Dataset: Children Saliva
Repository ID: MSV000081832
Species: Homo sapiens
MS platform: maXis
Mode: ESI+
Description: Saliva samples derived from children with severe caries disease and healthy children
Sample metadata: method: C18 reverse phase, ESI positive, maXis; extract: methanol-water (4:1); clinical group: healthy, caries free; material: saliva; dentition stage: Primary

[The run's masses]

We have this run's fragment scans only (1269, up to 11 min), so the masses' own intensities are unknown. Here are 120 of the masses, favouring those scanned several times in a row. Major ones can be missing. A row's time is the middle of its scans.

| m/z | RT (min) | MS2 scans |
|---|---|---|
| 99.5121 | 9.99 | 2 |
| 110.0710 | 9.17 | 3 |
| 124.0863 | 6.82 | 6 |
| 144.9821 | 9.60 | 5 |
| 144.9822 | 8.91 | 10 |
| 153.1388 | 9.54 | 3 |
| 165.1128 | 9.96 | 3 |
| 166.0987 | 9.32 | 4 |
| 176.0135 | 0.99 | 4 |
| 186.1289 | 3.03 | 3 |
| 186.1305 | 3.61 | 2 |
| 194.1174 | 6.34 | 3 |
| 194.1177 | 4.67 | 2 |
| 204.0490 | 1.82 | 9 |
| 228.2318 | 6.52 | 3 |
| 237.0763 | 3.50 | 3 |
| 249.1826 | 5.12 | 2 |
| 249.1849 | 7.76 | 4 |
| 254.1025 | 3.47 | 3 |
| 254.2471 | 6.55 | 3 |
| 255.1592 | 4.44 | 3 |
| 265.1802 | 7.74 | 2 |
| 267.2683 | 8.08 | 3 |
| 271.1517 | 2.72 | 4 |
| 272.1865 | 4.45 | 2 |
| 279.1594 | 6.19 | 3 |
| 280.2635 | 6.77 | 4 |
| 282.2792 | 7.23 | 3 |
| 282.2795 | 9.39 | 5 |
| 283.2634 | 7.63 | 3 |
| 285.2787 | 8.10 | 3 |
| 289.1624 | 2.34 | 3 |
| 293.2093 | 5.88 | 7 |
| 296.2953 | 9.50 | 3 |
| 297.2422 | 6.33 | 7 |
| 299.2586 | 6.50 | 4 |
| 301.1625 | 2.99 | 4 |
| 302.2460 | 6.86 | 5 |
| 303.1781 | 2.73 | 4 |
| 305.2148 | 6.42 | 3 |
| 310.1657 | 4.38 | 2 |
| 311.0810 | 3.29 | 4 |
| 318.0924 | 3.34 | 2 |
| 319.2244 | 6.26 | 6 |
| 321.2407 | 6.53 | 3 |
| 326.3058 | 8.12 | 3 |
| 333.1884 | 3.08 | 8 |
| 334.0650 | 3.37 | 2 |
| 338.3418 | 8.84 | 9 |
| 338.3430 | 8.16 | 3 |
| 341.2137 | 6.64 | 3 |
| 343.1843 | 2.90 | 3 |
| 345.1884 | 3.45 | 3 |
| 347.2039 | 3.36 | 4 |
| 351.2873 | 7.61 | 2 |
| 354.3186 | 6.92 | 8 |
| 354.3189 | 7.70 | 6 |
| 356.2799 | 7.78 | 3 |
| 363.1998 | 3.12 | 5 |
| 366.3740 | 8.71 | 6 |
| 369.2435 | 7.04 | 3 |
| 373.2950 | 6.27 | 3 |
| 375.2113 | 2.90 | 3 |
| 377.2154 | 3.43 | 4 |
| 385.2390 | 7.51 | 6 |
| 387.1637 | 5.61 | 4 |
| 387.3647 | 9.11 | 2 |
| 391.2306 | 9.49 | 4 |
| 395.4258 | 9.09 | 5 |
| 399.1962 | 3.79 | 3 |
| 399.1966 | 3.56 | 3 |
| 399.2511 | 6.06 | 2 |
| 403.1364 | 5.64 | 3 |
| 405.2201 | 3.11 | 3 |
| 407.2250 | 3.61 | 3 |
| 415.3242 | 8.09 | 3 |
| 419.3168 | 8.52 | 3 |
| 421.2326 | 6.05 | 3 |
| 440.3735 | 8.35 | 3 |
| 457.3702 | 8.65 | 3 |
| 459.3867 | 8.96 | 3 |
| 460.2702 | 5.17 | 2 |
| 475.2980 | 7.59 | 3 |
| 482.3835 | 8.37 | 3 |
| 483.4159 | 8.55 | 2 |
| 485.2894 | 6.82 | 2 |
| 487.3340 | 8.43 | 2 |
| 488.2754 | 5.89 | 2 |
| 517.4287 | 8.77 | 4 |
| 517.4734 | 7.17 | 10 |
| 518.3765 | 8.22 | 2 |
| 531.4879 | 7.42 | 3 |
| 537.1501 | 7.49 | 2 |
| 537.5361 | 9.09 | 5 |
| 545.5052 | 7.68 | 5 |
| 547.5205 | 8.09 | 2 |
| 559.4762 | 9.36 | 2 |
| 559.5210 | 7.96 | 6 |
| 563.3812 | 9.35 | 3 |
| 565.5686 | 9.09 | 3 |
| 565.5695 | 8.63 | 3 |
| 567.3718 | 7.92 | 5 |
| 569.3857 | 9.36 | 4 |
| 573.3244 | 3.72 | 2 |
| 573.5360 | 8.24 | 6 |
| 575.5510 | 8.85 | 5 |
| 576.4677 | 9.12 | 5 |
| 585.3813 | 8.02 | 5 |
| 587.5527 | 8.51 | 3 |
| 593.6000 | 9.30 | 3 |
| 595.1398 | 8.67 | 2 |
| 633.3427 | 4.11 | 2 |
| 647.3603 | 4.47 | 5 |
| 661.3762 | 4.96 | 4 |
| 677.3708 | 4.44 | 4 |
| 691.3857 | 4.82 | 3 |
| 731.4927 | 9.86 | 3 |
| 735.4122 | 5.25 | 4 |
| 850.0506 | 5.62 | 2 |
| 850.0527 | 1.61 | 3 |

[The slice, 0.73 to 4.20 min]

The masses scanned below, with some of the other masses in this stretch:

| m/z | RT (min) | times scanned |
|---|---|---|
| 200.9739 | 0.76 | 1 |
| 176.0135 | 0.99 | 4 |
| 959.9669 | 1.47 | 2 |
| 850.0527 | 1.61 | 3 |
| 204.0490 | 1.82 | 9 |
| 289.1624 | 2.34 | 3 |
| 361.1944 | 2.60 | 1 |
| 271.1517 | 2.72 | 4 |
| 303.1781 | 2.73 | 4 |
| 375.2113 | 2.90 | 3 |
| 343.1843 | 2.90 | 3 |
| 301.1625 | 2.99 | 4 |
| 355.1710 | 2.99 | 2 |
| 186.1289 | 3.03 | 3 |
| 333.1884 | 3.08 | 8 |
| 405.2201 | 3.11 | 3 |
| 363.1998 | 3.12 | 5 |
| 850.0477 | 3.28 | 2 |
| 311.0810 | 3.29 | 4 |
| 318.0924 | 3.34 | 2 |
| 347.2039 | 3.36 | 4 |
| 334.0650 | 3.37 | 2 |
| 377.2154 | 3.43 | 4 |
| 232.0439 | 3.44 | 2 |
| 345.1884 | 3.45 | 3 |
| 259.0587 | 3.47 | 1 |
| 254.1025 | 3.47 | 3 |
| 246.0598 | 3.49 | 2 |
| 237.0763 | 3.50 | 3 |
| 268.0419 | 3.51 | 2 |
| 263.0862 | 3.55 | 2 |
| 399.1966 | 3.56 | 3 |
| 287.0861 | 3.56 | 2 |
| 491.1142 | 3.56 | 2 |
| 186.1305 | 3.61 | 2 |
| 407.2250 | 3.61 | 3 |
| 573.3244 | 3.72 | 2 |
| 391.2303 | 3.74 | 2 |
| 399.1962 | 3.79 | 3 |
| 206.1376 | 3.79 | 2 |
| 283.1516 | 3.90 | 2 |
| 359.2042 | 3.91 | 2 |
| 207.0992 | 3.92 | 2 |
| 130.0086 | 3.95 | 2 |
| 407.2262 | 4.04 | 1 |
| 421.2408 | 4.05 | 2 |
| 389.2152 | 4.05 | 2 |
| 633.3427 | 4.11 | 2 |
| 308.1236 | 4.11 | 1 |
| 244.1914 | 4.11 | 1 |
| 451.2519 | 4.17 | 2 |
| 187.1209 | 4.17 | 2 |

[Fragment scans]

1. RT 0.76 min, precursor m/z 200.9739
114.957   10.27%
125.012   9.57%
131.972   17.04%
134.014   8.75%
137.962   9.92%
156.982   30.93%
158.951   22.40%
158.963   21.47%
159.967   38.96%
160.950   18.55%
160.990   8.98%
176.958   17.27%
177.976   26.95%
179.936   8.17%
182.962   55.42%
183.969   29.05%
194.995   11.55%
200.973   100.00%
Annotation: Mass differences fit H2O to 182.962, C2H2O to 158.963.

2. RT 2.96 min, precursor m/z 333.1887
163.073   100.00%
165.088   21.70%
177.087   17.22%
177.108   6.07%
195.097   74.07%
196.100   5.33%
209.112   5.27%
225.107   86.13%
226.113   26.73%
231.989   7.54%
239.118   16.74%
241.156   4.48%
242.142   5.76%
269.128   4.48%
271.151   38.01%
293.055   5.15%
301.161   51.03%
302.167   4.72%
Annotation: Ion C12H25N6O5+, likely [M+H]+ of C12H24N6O5; structure open.
Peak assignments: 163.073 = C6H7N6+; 195.097 = C6H15N2O5+ loss of C6H10N4; 209.112 = C7H17N2O5+ loss of C5H8N4; 271.151 = C10H19N6O3+ loss of C2H6O2; 301.161 = C11H21N6O4+ loss of CH4O
Possible structures for C12H24N6O5 [M+H]+ (probability): COCN(COC)c1nc(NCO)nc(N(COC)COC)n1 47%; COCNc1nc(N(CO)COC)nc(N(COC)COC)n1 30%; something else 23%

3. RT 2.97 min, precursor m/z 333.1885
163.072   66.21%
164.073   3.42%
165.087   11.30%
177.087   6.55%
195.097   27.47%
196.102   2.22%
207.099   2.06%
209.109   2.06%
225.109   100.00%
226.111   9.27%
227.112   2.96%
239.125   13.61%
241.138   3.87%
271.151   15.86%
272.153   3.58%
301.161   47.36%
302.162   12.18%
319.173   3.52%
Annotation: Ion C12H25N6O5+, likely [M+H]+ of C12H24N6O5; structure open.
Peak assignments: 195.097 = C6H15N2O5+ loss of C6H10N4; 225.109 = C10H15N3O3+•; 239.125 = C9H15N6O2+; 271.151 = C10H19N6O3+ loss of C2H6O2; 301.161 = C11H21N6O4+ loss of CH4O
Possible structures for C12H24N6O5 [M+H]+ (probability): COCN(COC)c1nc(NCO)nc(N(COC)COC)n1 47%; COCNc1nc(N(CO)COC)nc(N(COC)COC)n1 30%; something else 23%

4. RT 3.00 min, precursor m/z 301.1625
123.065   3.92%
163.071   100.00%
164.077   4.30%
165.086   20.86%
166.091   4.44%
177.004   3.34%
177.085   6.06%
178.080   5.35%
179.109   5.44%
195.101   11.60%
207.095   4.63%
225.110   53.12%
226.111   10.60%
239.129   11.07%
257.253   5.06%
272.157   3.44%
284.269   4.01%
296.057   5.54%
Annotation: Ion C11H21N6O4+, likely [M+H]+ of C11H20N6O4; structure open.
Peak assignments: 165.086 = C5H13N2O4+ loss of C6H8N4; 195.101 = C9H13N3O2+•; 225.110 = C8H13N6O2+ loss of C3H8O2
Possible structures (probability): COCNc1nc(N(CO)COC)nc(N(CO)COC)n1 as [M+H-H2O]+ 18%; COCNc1nc(NC(C)=O)nc(N(COC)COC)n1 as [M+H]+ 7%; COCN(CO)c1nc(NCO)nc(N(COC)COC)n1 as [M+H-H2O]+ 6%; COCNc1nc(N(C)COC)nc(N(C=O)COC)n1 as [M+H]+ 4%; something else 65%

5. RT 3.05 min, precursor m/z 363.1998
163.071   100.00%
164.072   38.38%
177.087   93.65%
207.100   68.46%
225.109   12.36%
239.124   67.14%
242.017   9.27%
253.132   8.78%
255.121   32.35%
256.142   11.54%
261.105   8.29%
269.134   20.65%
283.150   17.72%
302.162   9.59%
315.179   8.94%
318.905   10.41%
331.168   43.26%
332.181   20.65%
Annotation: Ion C13H27N6O6+, likely [M+H]+ of C13H26N6O6; structure open. Likely class: Organonitrogen compounds.
Peak assignments: 163.071 = C5H11N2O4+; 225.109 = C7H17N2O6+ loss of C6H10N4; 239.124 = C8H19N2O6+ loss of C5H8N4; 255.121 = C11H17N3O4+•; 269.134 = C10H17N6O3+; 283.150 = C11H19N6O3+; 315.179 = C12H23N6O4+ loss of CH4O2; 332.181 = C12H24N6O5+•
Possible structures for C13H26N6O6 [M+H]+ (probability): COCN(CO)c1nc(N(CO)COC)nc(N(COC)COC)n1 46%; COCN(COC)c1nc(N(CO)CO)nc(N(COC)COC)n1 8%; COCN(CO)c1nc(N(COC)COC)nc(N(CO)C(C)O)n1 4%; something else 42%

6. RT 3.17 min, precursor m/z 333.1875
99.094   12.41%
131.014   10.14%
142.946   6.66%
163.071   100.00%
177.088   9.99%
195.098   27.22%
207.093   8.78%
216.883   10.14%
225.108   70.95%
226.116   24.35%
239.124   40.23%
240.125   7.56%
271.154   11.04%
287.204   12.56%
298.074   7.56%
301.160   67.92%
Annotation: Ion C12H25N6O5+, likely [M+H]+ of C12H24N6O5; structure open.
Peak assignments: 163.071 = C5H11N2O4+ loss of C7H14N4O; 177.088 = C7H9N6+; 195.098 = C6H15N2O5+ loss of C6H10N4; 226.116 = C5H16N5O5+ loss of C7H9N; 239.124 = C9H15N6O2+; 301.160 = C11H21N6O4+ loss of CH4O
Possible structures for C12H24N6O5 [M+H]+ (probability): COCN(COC)c1nc(NCO)nc(N(COC)COC)n1 47%; COCNc1nc(N(CO)COC)nc(N(COC)COC)n1 30%; something else 23%

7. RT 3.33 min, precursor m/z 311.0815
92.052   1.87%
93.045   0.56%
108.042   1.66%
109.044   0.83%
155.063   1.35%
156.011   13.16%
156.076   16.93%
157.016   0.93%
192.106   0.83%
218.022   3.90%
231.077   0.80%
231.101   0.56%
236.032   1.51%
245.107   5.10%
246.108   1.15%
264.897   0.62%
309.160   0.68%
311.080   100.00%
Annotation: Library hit: Sulfadimethoxine; C12H14N4O4S; [M+H]+; COc1cc(NS(=O)(=O)c2ccc(N)cc2)nc(OC)n1. Compound class: Benzene and substituted derivatives.
Peak assignments: 92.052 = C3H10NS+; 156.011 = C6H6NO2S+ loss of C6H9N3O2; 156.076 = C6H10N3O2+ loss of C6H5NO2S; 218.022 = C6H8N3O4S+ loss of C6H7N; 311.080 = C12H15N4O4S+ precursor

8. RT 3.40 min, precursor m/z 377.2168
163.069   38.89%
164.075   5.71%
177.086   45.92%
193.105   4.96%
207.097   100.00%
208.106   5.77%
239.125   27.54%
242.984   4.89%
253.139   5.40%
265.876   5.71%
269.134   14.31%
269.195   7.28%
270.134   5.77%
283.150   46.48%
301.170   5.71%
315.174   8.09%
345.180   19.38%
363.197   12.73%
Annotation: [M+H]+ of C14H28N6O6; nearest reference COCN(CO)c1nc(N(COC)COC)nc(N(COC)COC)n1, or a close isomer.
Peak assignments: 177.086 = C6H13N2O4+; 207.097 = C7H15N2O5+ loss of C7H14N4O; 239.125 = C8H19N2O6+ loss of C6H10N4; 253.139 = C9H21N2O6+ loss of C5H8N4; 283.150 = C11H19N6O3+

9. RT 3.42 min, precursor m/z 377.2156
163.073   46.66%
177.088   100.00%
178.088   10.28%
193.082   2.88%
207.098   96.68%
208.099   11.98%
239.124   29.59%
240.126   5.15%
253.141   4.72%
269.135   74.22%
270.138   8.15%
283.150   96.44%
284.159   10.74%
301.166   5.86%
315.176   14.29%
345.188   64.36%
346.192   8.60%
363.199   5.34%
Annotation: Level 3: C14H28N6O6 | [M+H]+ | COCN(CO)c1nc(N(COC)COC)nc(N(COC)COC)n1 or isomer.
Peak assignments: 163.073 = C6H7N6+; 239.124 = C8H19N2O6+ loss of C6H10N4; 253.141 = C9H21N2O6+ loss of C5H8N4; 283.150 = C11H19N6O3+

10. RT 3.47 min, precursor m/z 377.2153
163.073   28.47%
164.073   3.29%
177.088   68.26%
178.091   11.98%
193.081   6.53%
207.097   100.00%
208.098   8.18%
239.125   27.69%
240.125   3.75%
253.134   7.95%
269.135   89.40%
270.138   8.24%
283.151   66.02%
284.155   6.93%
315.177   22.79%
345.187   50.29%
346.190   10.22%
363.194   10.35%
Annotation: Level 3: C14H28N6O6 | [M+H]+ | COCN(CO)c1nc(N(COC)COC)nc(N(COC)COC)n1 or isomer.
Peak assignments: 163.073 = C6H7N6+; 239.125 = C11H17N3O3+•; 283.151 = C11H19N6O3+

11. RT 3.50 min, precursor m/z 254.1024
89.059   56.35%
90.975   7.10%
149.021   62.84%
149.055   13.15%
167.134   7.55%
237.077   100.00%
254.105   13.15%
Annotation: Ion formula C12H16NO5+; adduct and structure open.
Peak assignments: 89.059 = C4H9O2+ loss of C8H7NO3; 237.077 = C12H13O5+ loss of NH3; 254.105 = C12H16NO5+ precursor

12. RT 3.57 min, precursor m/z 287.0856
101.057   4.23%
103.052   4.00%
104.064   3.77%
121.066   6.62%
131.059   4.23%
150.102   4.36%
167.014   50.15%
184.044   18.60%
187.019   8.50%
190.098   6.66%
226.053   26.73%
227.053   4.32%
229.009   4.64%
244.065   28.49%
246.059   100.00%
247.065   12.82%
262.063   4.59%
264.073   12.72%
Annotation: Ion formula C12H16FN2O3S+; adduct and structure open. This ion alone may not settle the call.
Peak assignments: 167.014 = C8H4FO3+ loss of C4H12N2S; 226.053 = C10H12NO3S+ loss of C2H4FN; 246.059 = C10H13FNO3S+ loss of C2H3N

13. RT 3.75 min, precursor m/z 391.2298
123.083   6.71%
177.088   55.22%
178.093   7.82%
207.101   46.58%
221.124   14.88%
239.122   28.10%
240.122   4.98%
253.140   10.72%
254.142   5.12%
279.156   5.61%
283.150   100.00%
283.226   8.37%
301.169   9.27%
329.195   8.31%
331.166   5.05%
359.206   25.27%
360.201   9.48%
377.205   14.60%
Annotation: C15H30N6O6, [M+H]+: Hexa(methoxymethyl)melamine or an isomer (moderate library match). COCN(COC)c1nc(N(COC)COC)nc(N(COC)COC)n1. Compound class: Organonitrogen compounds.
Peak assignments: 253.140 = C9H21N2O6+ loss of C6H10N4; 359.206 = C14H27N6O5+ loss of CH4O

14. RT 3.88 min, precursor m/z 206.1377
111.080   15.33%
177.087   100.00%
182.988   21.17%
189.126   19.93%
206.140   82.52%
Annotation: Tentative composition C9H20NO4+. A better scan would help confirm this. Much of the strong signal is not assigned to this ion.

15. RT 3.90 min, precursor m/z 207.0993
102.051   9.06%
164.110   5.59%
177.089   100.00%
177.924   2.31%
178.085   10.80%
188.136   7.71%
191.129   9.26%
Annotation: Mass differences fit CH2O to 177.089.

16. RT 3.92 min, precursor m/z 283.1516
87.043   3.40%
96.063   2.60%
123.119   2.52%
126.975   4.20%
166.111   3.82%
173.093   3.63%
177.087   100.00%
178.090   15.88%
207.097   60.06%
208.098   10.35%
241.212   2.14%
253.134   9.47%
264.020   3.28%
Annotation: Tentative composition C11H19N6O3+. Possibly formed in the source.

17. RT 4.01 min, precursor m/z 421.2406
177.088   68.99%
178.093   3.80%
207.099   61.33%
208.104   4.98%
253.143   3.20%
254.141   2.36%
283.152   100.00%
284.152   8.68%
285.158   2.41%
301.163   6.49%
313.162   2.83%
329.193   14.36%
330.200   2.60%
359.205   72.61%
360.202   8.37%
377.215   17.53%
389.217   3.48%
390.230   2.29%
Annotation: Likely COCOCN(COC)c1nc(N(COC)COC)nc(N(COC)COC)n1 (C16H32N6O7, [M+H]+). Likely class: Organonitrogen compounds.
Peak assignments: 207.099 = C8H11N6O+; 329.193 = C13H25N6O4+ loss of C3H8O3; 359.205 = C14H27N6O5+ loss of C2H6O2; 377.215 = C14H29N6O6+ loss of C2H4O
Possible structures for C16H32N6O7 [M+H]+ (probability): COCOCN(COC)c1nc(N(COC)COC)nc(N(COC)COC)n1 73%; something else 27%

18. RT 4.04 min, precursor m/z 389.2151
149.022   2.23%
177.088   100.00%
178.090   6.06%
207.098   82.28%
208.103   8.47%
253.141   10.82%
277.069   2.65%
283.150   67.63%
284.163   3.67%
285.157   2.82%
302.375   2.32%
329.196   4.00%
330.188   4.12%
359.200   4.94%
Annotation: Ion C15H29N6O6+, likely [M+H]+ of C15H28N6O6; structure open.
Peak assignments: 177.088 = C7H9N6+; 283.150 = C11H19N6O3+ loss of C4H10O3
Possible structures for C15H28N6O6 [M+H]+ (probability): COCN(COC)c1nc(N(COC)COC)nc(N2COC(C)OC2)n1 10%; COCN(COC)c1nc(N(COC)COC)nc(N(COC)C(C)=O)n1 (in silico) 3%; something else 87%

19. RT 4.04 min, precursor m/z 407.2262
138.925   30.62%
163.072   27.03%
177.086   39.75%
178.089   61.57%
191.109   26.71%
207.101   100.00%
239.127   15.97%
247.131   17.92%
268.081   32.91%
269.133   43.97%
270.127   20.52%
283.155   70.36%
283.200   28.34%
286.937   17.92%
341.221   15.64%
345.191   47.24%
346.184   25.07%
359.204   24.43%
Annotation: Tentative composition C15H31N6O7+. A better scan would help confirm this.
Peak assignments: 177.086 = C6H13N2O4+; 247.131 = C13H17N3O2+•; 269.133 = C9H21N2O7+ loss of C6H10N4; 283.200 = C13H25N5O2+•; 346.184 = C14H26N4O6+•; 359.204 = C14H27N6O5+ loss of CH4O2
Possible structures for C15H30N6O7 [M+H]+ (probability): COCOCN(COC)c1nc(N(CO)COC)nc(N(COC)COC)n1 31%; something else 69%

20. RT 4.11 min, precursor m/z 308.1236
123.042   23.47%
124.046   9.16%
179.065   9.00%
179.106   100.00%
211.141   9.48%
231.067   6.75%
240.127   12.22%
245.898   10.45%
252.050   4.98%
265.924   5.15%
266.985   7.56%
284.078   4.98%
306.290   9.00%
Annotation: Candidate ion formulas, none certain: C14H18N3O5+, score 0.14.

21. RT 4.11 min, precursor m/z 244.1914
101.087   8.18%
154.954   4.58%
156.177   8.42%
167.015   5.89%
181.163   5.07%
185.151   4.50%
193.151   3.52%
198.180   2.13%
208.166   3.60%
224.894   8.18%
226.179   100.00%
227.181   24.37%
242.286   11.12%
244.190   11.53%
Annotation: Ion C13H26NO3+, likely [M+H]+ of C13H25NO3; structure open.
Peak assignments: 226.179 = C13H24NO2+ loss of H2O; 244.190 = C13H26NO3+ precursor
Possible structures for C13H25NO3 [M+H]+ (probability): N-Undecanoylglycine, CCCCCCCCCCC(=O)NCC(=O)O 18%; something else 82%

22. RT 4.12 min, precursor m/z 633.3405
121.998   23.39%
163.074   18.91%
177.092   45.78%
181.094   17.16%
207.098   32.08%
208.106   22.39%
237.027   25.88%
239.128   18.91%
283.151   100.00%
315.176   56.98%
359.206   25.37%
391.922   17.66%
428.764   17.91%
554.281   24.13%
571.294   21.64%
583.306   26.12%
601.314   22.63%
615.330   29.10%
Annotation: Best formula C37H43F3N4O2 as [M+H]+; not identified further.
Peak assignments: 121.998 = C4N3O2+; 163.074 = C10H11O2+; 177.092 = C11H13O2+; 181.094 = C7H12F3N2+; 208.106 = C8H13F3N3+; 239.128 = C14H15N4+; 554.281 = C35H35F3N3+; 571.294 = C36H38F3N2O+ loss of CH6N2O; 583.306 = C36H38F3N4+; 601.314 = C36H40F3N4O+ loss of CH4O; 615.330 = C37H42F3N4O+ loss of H2O

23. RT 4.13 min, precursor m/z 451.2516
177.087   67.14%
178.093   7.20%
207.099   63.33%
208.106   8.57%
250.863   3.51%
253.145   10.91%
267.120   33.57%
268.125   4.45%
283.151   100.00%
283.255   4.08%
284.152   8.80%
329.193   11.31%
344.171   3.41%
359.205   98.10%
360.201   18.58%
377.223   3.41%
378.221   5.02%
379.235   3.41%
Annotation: Tentative composition C17H35N6O8+.
Peak assignments: 207.099 = C8H11N6O+; 267.120 = C9H19N2O7+ loss of C8H16N4O; 283.151 = C10H23N2O7+ loss of C7H12N4O; 359.205 = C14H27N6O5+ loss of C3H8O3; 360.201 = C15H28N4O6+•; 378.221 = C16H32N3O7+ loss of CH3N3O
Possible structures for C17H34N6O8 [M+H]+ (probability): COCOCN(COC)c1nc(N(COC)COC)nc(N(COC)COCOC)n1 16%; something else 84%

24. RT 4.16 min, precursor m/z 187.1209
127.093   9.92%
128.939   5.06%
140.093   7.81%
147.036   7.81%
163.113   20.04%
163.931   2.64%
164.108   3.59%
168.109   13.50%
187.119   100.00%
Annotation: Ion formula C10H16N2Na+; adduct and structure open. This ion alone may not settle the call.

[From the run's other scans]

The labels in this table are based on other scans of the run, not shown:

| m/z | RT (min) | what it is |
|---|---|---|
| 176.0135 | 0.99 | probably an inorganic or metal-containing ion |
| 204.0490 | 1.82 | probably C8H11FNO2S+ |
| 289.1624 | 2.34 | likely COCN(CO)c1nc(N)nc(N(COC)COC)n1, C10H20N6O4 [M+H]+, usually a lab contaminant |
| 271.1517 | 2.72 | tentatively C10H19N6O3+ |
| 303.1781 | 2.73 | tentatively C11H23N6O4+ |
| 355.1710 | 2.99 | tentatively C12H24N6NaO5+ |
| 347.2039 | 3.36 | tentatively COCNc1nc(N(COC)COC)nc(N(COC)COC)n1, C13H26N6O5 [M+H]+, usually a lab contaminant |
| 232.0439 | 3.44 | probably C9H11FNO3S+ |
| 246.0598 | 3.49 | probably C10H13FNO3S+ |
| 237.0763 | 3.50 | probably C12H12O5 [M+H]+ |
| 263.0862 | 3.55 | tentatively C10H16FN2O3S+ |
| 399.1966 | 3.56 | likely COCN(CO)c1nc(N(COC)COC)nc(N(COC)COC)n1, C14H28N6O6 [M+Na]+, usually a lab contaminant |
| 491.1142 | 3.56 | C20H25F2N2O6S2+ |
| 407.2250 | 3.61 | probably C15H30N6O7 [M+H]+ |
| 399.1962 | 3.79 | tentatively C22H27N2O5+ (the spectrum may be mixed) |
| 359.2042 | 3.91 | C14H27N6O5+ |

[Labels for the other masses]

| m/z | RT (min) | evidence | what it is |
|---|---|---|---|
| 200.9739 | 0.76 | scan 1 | no label |
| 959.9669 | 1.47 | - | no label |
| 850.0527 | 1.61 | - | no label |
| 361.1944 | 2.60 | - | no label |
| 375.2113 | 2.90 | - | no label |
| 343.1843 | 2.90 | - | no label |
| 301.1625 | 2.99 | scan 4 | probably C11H20N6O4 [M+H]+ |
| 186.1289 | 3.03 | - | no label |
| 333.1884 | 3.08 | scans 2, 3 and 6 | probably C12H24N6O5 [M+H]+ |
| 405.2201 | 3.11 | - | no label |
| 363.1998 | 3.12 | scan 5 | probably C13H26N6O6 [M+H]+ |
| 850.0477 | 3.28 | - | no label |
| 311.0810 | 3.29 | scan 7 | putatively Sulfadimethoxine, C12H14N4O4S [M+H]+, often an added standard |
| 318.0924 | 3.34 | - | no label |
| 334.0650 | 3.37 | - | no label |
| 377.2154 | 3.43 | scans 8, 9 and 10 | tentatively COCN(CO)c1nc(N(COC)COC)nc(N(COC)COC)n1 or an isomer, C14H28N6O6 [M+H]+, usually a lab contaminant |
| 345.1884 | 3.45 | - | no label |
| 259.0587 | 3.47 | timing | probably [M+Na]+ of the molecule that gives 237.0763 (C12H12O5) |
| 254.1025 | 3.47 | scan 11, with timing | probably [M+NH4]+ of the molecule that gives 237.0763 (C12H12O5) |
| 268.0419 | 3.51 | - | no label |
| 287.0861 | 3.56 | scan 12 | probably C12H16FN2O3S+ |
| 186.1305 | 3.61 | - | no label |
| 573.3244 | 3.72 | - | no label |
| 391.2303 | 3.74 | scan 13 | tentatively Hexa(methoxymethyl)melamine or an isomer, C15H30N6O6 [M+H]+, usually a lab contaminant |
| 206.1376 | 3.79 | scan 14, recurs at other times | tentatively C9H20NO4+ (the spectrum may be mixed) (perhaps background, or a peak's tail) |
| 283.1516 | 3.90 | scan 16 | tentatively C11H19N6O3+ |
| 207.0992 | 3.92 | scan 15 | no label |
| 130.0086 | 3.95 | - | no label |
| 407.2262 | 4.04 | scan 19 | tentatively C15H31N6O7+ |
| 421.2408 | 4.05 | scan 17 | likely COCOCN(COC)c1nc(N(COC)COC)nc(N(COC)COC)n1, C16H32N6O7 [M+H]+, usually a lab contaminant |
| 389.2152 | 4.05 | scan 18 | probably C15H28N6O6 [M+H]+ |
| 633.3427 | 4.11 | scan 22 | probably C37H43F3N4O2 [M+H]+ |
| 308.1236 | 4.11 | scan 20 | no label |
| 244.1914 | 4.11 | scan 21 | probably C13H25NO3 [M+H]+ |
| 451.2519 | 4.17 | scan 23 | tentatively C17H35N6O8+ |
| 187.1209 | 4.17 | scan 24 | probably C10H16N2Na+ |

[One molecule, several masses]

- At 3.50 min, 3 masses probably come from one molecule, C12H12O5: 237.0763 [M+H]+, 259.0587 [M+Na]+ and 254.1025 [M+NH4]+.